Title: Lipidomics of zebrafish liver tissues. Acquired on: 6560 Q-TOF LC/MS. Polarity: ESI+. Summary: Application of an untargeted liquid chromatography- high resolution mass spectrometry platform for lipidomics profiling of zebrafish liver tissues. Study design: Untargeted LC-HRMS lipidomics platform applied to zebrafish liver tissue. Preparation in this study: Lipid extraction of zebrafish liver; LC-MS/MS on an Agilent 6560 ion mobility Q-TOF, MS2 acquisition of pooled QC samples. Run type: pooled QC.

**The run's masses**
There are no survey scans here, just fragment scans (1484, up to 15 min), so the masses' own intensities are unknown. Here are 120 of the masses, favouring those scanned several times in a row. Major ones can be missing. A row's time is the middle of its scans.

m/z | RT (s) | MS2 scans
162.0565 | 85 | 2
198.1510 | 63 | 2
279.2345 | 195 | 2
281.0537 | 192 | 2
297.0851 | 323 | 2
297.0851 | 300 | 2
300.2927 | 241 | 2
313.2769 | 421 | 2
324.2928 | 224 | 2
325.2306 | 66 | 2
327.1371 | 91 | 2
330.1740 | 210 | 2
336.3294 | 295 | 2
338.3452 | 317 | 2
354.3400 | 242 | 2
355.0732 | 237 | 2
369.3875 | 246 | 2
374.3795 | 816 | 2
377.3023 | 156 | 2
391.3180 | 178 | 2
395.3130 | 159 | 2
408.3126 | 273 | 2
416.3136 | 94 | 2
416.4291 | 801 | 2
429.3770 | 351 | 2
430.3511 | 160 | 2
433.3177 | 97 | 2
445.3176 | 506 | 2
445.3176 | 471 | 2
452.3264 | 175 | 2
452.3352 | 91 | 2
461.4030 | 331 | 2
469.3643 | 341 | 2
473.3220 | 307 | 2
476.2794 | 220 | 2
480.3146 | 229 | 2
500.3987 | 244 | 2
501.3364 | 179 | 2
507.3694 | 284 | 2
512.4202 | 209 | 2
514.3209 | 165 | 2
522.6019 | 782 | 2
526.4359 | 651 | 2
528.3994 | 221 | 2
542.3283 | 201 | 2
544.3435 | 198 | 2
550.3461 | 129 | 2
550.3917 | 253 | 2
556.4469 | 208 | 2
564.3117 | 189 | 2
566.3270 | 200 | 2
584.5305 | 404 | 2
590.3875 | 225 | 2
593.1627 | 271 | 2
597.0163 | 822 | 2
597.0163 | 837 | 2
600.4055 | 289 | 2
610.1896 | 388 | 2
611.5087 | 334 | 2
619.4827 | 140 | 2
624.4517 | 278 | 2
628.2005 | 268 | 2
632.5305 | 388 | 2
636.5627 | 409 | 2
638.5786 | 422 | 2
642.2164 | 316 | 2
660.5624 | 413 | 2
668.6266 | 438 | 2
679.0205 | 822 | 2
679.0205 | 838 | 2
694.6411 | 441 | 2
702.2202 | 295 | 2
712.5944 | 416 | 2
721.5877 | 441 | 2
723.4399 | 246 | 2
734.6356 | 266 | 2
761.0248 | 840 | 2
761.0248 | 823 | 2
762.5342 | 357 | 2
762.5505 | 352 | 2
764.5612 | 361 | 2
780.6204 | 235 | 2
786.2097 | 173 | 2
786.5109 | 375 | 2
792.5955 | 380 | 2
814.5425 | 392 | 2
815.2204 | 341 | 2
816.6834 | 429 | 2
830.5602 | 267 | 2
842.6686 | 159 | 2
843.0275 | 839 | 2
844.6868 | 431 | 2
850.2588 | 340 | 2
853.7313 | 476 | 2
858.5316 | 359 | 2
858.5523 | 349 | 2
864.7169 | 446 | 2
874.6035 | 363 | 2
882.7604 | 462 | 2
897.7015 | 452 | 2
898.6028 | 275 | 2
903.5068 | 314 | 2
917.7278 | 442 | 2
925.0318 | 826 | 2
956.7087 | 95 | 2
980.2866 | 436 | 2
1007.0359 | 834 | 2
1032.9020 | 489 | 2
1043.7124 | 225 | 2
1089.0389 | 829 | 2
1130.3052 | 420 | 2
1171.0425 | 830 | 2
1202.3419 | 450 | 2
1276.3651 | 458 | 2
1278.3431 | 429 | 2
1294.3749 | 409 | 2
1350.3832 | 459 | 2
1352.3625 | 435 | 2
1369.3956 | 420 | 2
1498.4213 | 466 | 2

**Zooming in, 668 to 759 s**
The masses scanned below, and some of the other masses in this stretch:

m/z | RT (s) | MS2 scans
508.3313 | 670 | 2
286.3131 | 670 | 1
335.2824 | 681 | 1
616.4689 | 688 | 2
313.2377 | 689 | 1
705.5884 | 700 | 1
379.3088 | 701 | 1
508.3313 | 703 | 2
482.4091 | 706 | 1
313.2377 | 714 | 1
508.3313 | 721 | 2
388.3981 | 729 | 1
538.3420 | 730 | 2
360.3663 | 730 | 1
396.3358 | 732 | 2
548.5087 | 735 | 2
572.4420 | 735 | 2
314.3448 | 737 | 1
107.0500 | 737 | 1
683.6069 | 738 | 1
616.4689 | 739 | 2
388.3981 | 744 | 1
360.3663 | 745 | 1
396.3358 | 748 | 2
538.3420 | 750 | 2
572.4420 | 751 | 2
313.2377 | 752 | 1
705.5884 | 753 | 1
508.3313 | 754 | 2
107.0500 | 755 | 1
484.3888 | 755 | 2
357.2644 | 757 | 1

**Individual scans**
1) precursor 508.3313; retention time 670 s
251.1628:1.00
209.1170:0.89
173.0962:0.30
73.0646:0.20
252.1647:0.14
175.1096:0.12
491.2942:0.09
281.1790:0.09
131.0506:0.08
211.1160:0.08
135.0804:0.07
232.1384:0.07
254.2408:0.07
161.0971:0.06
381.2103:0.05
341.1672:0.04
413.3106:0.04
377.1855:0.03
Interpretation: C28H46NO7+; most likely C28H42O7 as [M+NH4]+. No structure assigned. Likely class: Benzene and substituted derivatives.
Candidates for C28H42O7 [M+NH4]+, with the chance of each:
- COCC(C)OCC(O)COc1ccc(C(C)(C)c2ccc(OCC(O)COC(C)C)cc2)cc1 (in silico): 0.16
- not listed: 0.84
Peak assignments:
- m/z 251.1628 C15H23O3+
- m/z 209.1170 C12H17O3+
- m/z 173.0962 C12H13O+
- m/z 135.0804 C9H11O+
- m/z 73.0646 C4H9O+

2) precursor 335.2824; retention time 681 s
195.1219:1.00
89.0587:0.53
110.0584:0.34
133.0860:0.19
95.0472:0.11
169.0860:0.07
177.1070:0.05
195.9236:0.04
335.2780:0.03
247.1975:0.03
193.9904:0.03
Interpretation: C18H39O5+; most likely C18H38O5 as [M+H]+. No structure assigned. Likely class: Organooxygen compounds.
Candidates for C18H38O5 [M+H]+, with the chance of each:
- 2-[2-[2-(2-decoxyethoxy)ethoxy]ethoxy]ethanol, CCCCCCCCCCOCCOCCOCCOCCO: 0.45
- 2-[2-[2-(2-decan-2-yloxyethoxy)ethoxy]ethoxy]ethanol, CCCCCCCCC(C)OCCOCCOCCOCCO: 0.04
- 2-[2-[2-[2-(3-methylnonoxy)ethoxy]ethoxy]ethoxy]ethanol, CCCCCCC(C)CCOCCOCCOCCOCCO: 0.03
- not listed: 0.48
Peak assignments:
- m/z 335.2780 precursor
- m/z 195.1219 C8H19O5+ loss of C10H20

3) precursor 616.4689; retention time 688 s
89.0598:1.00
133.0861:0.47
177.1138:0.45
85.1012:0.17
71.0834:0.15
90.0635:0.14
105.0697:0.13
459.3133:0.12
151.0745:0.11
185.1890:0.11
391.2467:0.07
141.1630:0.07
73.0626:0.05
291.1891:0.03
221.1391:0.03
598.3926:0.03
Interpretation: Composition C30H66NO11+; not identified further. Likely class: Organooxygen compounds.
Peak assignments:
- m/z 185.1890 C12H25O+
- m/z 177.1138 C11H15NO+•
- m/z 151.0745 C9H11O2+
- m/z 141.1630 C10H21+
- m/z 133.0861 C6H13O3+
- m/z 105.0697 C8H9+
- m/z 89.0598 C4H9O2+
- m/z 85.1012 C6H13+

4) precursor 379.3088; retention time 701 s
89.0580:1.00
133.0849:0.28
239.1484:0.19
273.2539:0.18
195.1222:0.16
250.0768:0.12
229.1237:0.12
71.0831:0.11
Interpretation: Composition C20H43O6+; not identified further. This ion alone may not settle the call. Much of the strong signal is not assigned to this ion.

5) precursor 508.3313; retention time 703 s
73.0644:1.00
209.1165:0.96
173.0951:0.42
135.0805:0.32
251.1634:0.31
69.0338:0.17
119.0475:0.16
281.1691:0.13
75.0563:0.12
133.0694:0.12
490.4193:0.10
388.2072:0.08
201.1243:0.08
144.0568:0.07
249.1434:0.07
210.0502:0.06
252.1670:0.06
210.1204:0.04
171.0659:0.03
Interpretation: C28H46NO7+; most likely C28H42O7 as [M+NH4]+. No structure assigned. Likely class: Benzene and substituted derivatives.
Candidates for C28H42O7 [M+NH4]+, with the chance of each:
- COCC(C)OCC(O)COc1ccc(C(C)(C)c2ccc(OCC(O)COC(C)C)cc2)cc1 (in silico): 0.16
- not listed: 0.84
Peak assignments:
- m/z 251.1634 C15H23O3+
- m/z 209.1165 C12H17O3+
- m/z 173.0951 C12H13O+
- m/z 135.0805 C9H11O+
- m/z 73.0644 C4H9O+
- m/z 69.0338 C4H5O+

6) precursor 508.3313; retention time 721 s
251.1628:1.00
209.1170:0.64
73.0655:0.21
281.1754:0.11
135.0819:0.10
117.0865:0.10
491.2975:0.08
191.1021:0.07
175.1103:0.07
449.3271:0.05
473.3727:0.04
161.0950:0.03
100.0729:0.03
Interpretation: C28H46NO7+; most likely C28H42O7 as [M+NH4]+. No structure assigned. Likely class: Benzene and substituted derivatives.
Candidates for C28H42O7 [M+NH4]+, with the chance of each:
- COCC(C)OCC(O)COc1ccc(C(C)(C)c2ccc(OCC(O)COC(C)C)cc2)cc1 (in silico): 0.16
- not listed: 0.84
Peak assignments:
- m/z 251.1628 C15H23O3+
- m/z 209.1170 C12H17O3+
- m/z 73.0655 C4H9O+

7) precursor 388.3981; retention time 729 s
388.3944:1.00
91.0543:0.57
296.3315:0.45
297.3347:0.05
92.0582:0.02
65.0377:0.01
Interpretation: [M]+ of C27H50N: N-Benzyldimethylstearyl ammonium, CCCCCCCCCCCCCCCCCC[N+](C)(C)Cc1ccccc1, or an isomer much like it. Likely class: Benzene and substituted derivatives.
Peak assignments:
- m/z 388.3944 precursor
- m/z 296.3315 C20H42N+ loss of C7H8
- m/z 91.0543 C7H7+

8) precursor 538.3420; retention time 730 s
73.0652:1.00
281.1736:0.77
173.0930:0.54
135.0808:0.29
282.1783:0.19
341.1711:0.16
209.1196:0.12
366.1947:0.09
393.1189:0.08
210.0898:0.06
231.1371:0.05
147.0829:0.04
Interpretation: C29H48NO8+; most likely C29H44O8 as [M+NH4]+. No structure assigned. Likely class: Benzene and substituted derivatives.
Candidates for C29H44O8 [M+NH4]+, with the chance of each:
- COCC(C)OCC(O)COc1ccc(C(C)(C)c2ccc(OCC(O)COC(C)COC)cc2)cc1 (in silico): 0.20
- not listed: 0.80
Peak assignments:
- m/z 281.1736 C16H25O4+
- m/z 231.1371 C15H19O2+
- m/z 209.1196 C15H15N+•
- m/z 135.0808 C9H11O+
- m/z 73.0652 C4H9O+

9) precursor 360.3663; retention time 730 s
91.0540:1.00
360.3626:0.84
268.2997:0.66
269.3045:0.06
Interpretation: [M]+ of C25H46N: Cetalkonium, CCCCCCCCCCCCCCCC[N+](C)(C)Cc1ccccc1, or an isomer much like it. Likely class: Benzene and substituted derivatives.
Peak assignments:
- m/z 360.3626 precursor
- m/z 268.2997 C18H38N+ loss of C7H8
- m/z 91.0540 C7H7+

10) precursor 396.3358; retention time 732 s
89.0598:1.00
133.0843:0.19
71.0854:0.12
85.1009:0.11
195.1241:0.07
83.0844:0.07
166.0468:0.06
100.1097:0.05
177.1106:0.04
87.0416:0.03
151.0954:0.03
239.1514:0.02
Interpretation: C20H46NO6+; most likely C20H42O6 as [M+NH4]+. No structure assigned. Likely class: Organooxygen compounds.
Candidates for C20H42O6 [M+NH4]+, with the chance of each:
- 2-[2-[2-[2-(2-decoxyethoxy)ethoxy]ethoxy]ethoxy]ethanol, CCCCCCCCCCOCCOCCOCCOCCOCCO: 0.52
- CCCCC(C)CCCCOCCOCCOCCOCCOCCO: 0.06
- CCCCCCC(C)CCOCCOCCOCCOCCOCCO: 0.05
- CC(C)CCCCCCCOCCOCCOCCOCCOCCO: 0.04
- CCCCCC(C)CCCOCCOCCOCCOCCOCCO: 0.04
- not listed: 0.29
Peak assignments:
- m/z 89.0598 C4H9O2+
- m/z 85.1009 C6H13+
- m/z 83.0844 C6H11+
- m/z 71.0854 C5H11+

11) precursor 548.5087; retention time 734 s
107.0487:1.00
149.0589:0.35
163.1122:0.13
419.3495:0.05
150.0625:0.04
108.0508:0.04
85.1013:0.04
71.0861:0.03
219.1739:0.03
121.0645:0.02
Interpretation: [M+NH4]+ of C35H62O3: Irganox 1076, CCCCCCCCCCCCCCCCCCOC(=O)CCc1cc(C(C)(C)C)c(O)c(C(C)(C)C)c1, or an isomer much like it. Likely class: Fatty Acyls.
Candidates for C35H62O3 [M+NH4]+, with the chance of each:
- Irganox 1076, CCCCCCCCCCCCCCCCCCOC(=O)CCc1cc(C(C)(C)C)c(O)c(C(C)(C)C)c1: 0.40
- not listed: 0.60
Peak assignments:
- m/z 163.1122 C11H15O+
- m/z 149.0589 C9H9O2+
- m/z 107.0487 C7H7O+

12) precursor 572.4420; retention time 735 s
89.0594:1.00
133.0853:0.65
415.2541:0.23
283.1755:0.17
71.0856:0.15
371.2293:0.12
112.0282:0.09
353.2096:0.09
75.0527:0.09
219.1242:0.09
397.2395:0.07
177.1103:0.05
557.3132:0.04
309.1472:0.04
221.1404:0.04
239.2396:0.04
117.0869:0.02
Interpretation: C28H62NO10+; most likely C28H58O10 as [M+NH4]+. No structure assigned. Likely class: Organooxygen compounds.
Candidates for C28H58O10 [M+NH4]+, with the chance of each:
- CCCCCCCCCCOCCOCCOCCOCCOCCOCCOCCOCCOCCO: 0.07
- CCCCCCC(CCC)OCCOCCOCCOCCOCCOCCOCCOCCOCCO: 0.05
- CCCCCCCCC(C)OCCOCCOCCOCCOCCOCCOCCOCCOCCO (in silico): 0.04
- not listed: 0.84
Peak assignments:
- m/z 415.2541 C18H39O10+ loss of C10H23N
- m/z 283.1755 C12H27O7+
- m/z 133.0853 C6H13O3+
- m/z 89.0594 C4H9O2+
- m/z 71.0856 C5H11+

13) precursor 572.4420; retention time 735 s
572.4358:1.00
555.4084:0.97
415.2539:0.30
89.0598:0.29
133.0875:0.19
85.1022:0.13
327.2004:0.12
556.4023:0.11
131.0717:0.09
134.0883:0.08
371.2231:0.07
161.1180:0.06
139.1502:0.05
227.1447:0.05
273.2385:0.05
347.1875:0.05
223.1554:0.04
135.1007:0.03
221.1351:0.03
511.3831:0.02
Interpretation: Composition C28H62NO10+; not identified further. Likely class: Organooxygen compounds.
Peak assignments:
- m/z 572.4358 precursor
- m/z 555.4084 C28H59O10+ loss of NH3
- m/z 415.2539 C18H39O10+ loss of C10H23N
- m/z 327.2004 C14H31O8+
- m/z 89.0598 C4H9O2+

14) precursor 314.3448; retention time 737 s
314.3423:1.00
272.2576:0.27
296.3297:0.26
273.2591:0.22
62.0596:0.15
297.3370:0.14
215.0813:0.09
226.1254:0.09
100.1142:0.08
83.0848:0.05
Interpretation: Best ion formula, uncertain: C20H44NO+.

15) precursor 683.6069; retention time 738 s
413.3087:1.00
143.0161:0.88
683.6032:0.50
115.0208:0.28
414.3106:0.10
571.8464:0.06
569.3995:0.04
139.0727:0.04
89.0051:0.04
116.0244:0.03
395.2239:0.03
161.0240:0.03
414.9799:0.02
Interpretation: Best ion formula, uncertain: C42H83O4S+.
Peak assignments:
- m/z 683.6032 precursor
- m/z 143.0161 C6H7O2S+
- m/z 115.0208 C5H7OS+

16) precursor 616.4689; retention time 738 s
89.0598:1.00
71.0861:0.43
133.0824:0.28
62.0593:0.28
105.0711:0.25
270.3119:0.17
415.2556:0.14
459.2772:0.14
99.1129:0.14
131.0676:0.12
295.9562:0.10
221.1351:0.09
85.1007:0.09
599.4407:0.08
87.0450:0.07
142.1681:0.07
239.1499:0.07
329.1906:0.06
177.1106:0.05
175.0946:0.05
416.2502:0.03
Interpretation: Composition C30H66NO11+; not identified further.
Peak assignments:
- m/z 89.0598 C4H9O2+
- m/z 85.1007 C6H13+
- m/z 71.0861 C5H11+

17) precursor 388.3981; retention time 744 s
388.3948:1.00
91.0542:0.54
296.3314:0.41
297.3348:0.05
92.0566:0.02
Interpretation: [M]+ of C27H50N: N-Benzyldimethylstearyl ammonium, CCCCCCCCCCCCCCCCCC[N+](C)(C)Cc1ccccc1, or an isomer much like it. Likely class: Benzene and substituted derivatives.
Peak assignments:
- m/z 388.3948 precursor
- m/z 296.3314 C20H42N+ loss of C7H8
- m/z 91.0542 C7H7+

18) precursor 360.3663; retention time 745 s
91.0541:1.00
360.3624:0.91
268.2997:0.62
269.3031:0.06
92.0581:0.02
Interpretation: [M]+ of C25H46N: Cetalkonium, CCCCCCCCCCCCCCCC[N+](C)(C)Cc1ccccc1, or an isomer much like it. Likely class: Benzene and substituted derivatives.
Peak assignments:
- m/z 360.3624 precursor
- m/z 268.2997 C18H38N+ loss of C7H8
- m/z 91.0541 C7H7+

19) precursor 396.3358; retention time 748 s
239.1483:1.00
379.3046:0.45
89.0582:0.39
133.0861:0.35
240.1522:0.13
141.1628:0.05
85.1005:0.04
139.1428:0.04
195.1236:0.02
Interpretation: C20H46NO6+; most likely C20H42O6 as [M+NH4]+. No structure assigned. Likely class: Organooxygen compounds.
Candidates for C20H42O6 [M+NH4]+, with the chance of each:
- 2-[2-[2-[2-(2-decoxyethoxy)ethoxy]ethoxy]ethoxy]ethanol, CCCCCCCCCCOCCOCCOCCOCCOCCO: 0.55
- CCCCC(C)CCCCOCCOCCOCCOCCOCCO: 0.06
- CCCCCC(CCC)COCCOCCOCCOCCOCCO: 0.04
- not listed: 0.35
Peak assignments:
- m/z 379.3046 C20H43O6+ loss of NH3
- m/z 239.1483 C10H23O6+ loss of C10H23N
- m/z 141.1628 C10H21+
- m/z 133.0861 C6H13O3+
- m/z 85.1005 C6H13+

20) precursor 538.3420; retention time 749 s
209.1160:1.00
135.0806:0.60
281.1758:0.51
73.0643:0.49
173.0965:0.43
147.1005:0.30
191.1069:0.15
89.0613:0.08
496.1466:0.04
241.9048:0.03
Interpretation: Composition C29H48NO8+; not identified further. Likely class: Benzene and substituted derivatives.
Peak assignments:
- m/z 281.1758 C19H23NO+•
- m/z 209.1160 C12H17O3+
- m/z 191.1069 C12H15O2+
- m/z 173.0965 C12H13O+
- m/z 147.1005 C7H15O3+
- m/z 135.0806 C9H11O+
- m/z 73.0643 C4H9O+

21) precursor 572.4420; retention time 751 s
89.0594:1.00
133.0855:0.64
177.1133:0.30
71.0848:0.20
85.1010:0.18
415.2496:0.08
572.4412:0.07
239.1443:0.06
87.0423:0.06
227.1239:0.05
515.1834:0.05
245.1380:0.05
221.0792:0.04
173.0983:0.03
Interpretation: C28H62NO10+; most likely C28H58O10 as [M+NH4]+. No structure assigned. Likely class: Organooxygen compounds.
Candidates for C28H58O10 [M+NH4]+, with the chance of each:
- CCCCCCCCCCOCCOCCOCCOCCOCCOCCOCCOCCOCCO: 0.53
- CC(C)CCCCCCCOCCOCCOCCOCCOCCOCCOCCOCCOCCO: 0.04
- not listed: 0.43
Peak assignments:
- m/z 572.4412 precursor
- m/z 245.1380 C12H21O5+
- m/z 133.0855 C6H13O3+
- m/z 89.0594 C4H9O2+
- m/z 85.1010 C6H13+
- m/z 71.0848 C5H11+

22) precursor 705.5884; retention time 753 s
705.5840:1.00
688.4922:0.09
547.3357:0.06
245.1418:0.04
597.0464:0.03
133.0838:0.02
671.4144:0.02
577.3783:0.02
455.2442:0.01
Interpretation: Best ion formula, uncertain: C42H82NaO4S+. This ion alone may not settle the call.

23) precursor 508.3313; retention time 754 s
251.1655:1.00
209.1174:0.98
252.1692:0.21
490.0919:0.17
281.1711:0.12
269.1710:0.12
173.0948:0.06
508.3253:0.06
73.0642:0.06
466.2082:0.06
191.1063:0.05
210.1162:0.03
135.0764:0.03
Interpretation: Composition C28H46NO7+; not identified further. Likely class: Benzene and substituted derivatives.
Peak assignments:
- m/z 508.3253 precursor
- m/z 251.1655 C18H21N+•
- m/z 209.1174 C12H17O3+
- m/z 191.1063 C12H15O2+
- m/z 173.0948 C12H13O+
- m/z 73.0642 C4H9O+

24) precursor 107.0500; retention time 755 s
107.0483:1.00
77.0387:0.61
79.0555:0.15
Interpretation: Composition C7H7O+; not identified further. May be an in-source fragment.
Peak assignments:
- m/z 107.0483 precursor
- m/z 77.0387 C6H5+ loss of CH2O

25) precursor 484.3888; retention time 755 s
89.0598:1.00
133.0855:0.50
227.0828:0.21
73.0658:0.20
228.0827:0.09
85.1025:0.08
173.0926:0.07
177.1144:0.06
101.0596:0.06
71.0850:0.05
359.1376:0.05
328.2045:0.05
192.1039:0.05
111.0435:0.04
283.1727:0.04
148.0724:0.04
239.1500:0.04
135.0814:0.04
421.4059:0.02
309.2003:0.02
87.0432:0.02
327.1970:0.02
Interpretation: C24H54NO8+; most likely C24H50O8 as [M+NH4]+. No structure assigned. Likely class: Organooxygen compounds.
Peak assignments:
- m/z 133.0855 C6H13O3+
- m/z 111.0435 C6H7O2+
- m/z 101.0596 C5H9O2+
- m/z 89.0598 C4H9O2+
- m/z 71.0850 C5H11+

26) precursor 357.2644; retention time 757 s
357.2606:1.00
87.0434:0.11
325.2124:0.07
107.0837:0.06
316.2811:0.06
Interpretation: C18H38NaO5+; most likely C18H38O5 as [M+Na]+. No structure assigned. Likely class: Organooxygen compounds. This ion alone may not settle the call.
Peak assignments:
- m/z 357.2606 precursor
- m/z 87.0434 C4H7O2+

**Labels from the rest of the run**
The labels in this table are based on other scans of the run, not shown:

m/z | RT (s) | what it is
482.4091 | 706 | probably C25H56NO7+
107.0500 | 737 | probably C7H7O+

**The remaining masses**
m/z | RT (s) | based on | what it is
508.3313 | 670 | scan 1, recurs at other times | probably C28H42O7 [M+NH4]+ (perhaps background, or a peak's tail)
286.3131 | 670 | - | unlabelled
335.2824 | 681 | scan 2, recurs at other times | probably C18H38O5 [M+H]+ (perhaps background, or a peak's tail)
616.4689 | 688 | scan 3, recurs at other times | C30H66NO11+ (perhaps background, or a peak's tail)
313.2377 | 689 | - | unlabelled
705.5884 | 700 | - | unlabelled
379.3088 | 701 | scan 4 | probably C20H43O6+ (the spectrum may be mixed)
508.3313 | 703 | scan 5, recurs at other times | probably C28H42O7 [M+NH4]+ (perhaps background, or a peak's tail)
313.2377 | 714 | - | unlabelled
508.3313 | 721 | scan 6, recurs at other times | probably C28H42O7 [M+NH4]+ (perhaps background, or a peak's tail)
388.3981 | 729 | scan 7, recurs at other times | N-Benzyldimethylstearyl ammonium or an isomer, C27H50N [M]+, usually a lab contaminant (perhaps background, or a peak's tail)
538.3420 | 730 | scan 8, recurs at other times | probably C29H44O8 [M+NH4]+ (perhaps background, or a peak's tail)
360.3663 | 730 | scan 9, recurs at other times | Cetalkonium or an isomer, C25H46N [M]+, usually a lab contaminant (perhaps background, or a peak's tail)
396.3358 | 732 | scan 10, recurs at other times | probably C20H42O6 [M+NH4]+ (perhaps background, or a peak's tail)
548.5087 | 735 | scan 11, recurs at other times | Irganox 1076 or an isomer, C35H62O3 [M+NH4]+, usually a lab contaminant (perhaps background, or a peak's tail)
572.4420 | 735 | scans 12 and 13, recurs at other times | probably C28H58O10 [M+NH4]+ (perhaps background, or a peak's tail)
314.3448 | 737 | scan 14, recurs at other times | tentatively C20H44NO+ (perhaps background, or a peak's tail)
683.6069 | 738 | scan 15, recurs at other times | tentatively C42H83O4S+ (perhaps background, or a peak's tail)
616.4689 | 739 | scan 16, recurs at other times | C30H66NO11+ (perhaps background, or a peak's tail)
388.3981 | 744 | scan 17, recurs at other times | N-Benzyldimethylstearyl ammonium or an isomer, C27H50N [M]+, usually a lab contaminant (perhaps background, or a peak's tail)
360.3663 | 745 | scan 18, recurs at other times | Cetalkonium or an isomer, C25H46N [M]+, usually a lab contaminant (perhaps background, or a peak's tail)
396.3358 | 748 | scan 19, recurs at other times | probably C20H42O6 [M+NH4]+ (perhaps background, or a peak's tail)
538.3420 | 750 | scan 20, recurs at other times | C29H48NO8+ (perhaps background, or a peak's tail)
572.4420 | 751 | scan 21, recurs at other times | probably C28H58O10 [M+NH4]+ (perhaps background, or a peak's tail)
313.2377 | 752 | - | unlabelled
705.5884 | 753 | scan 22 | tentatively C42H82NaO4S+
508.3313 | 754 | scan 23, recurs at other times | C28H46NO7+ (perhaps background, or a peak's tail)
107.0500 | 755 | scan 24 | C7H7O+
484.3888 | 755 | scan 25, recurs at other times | probably C24H50O8 [M+NH4]+ (perhaps background, or a peak's tail)
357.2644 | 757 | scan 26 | probably C18H38O5 [M+Na]+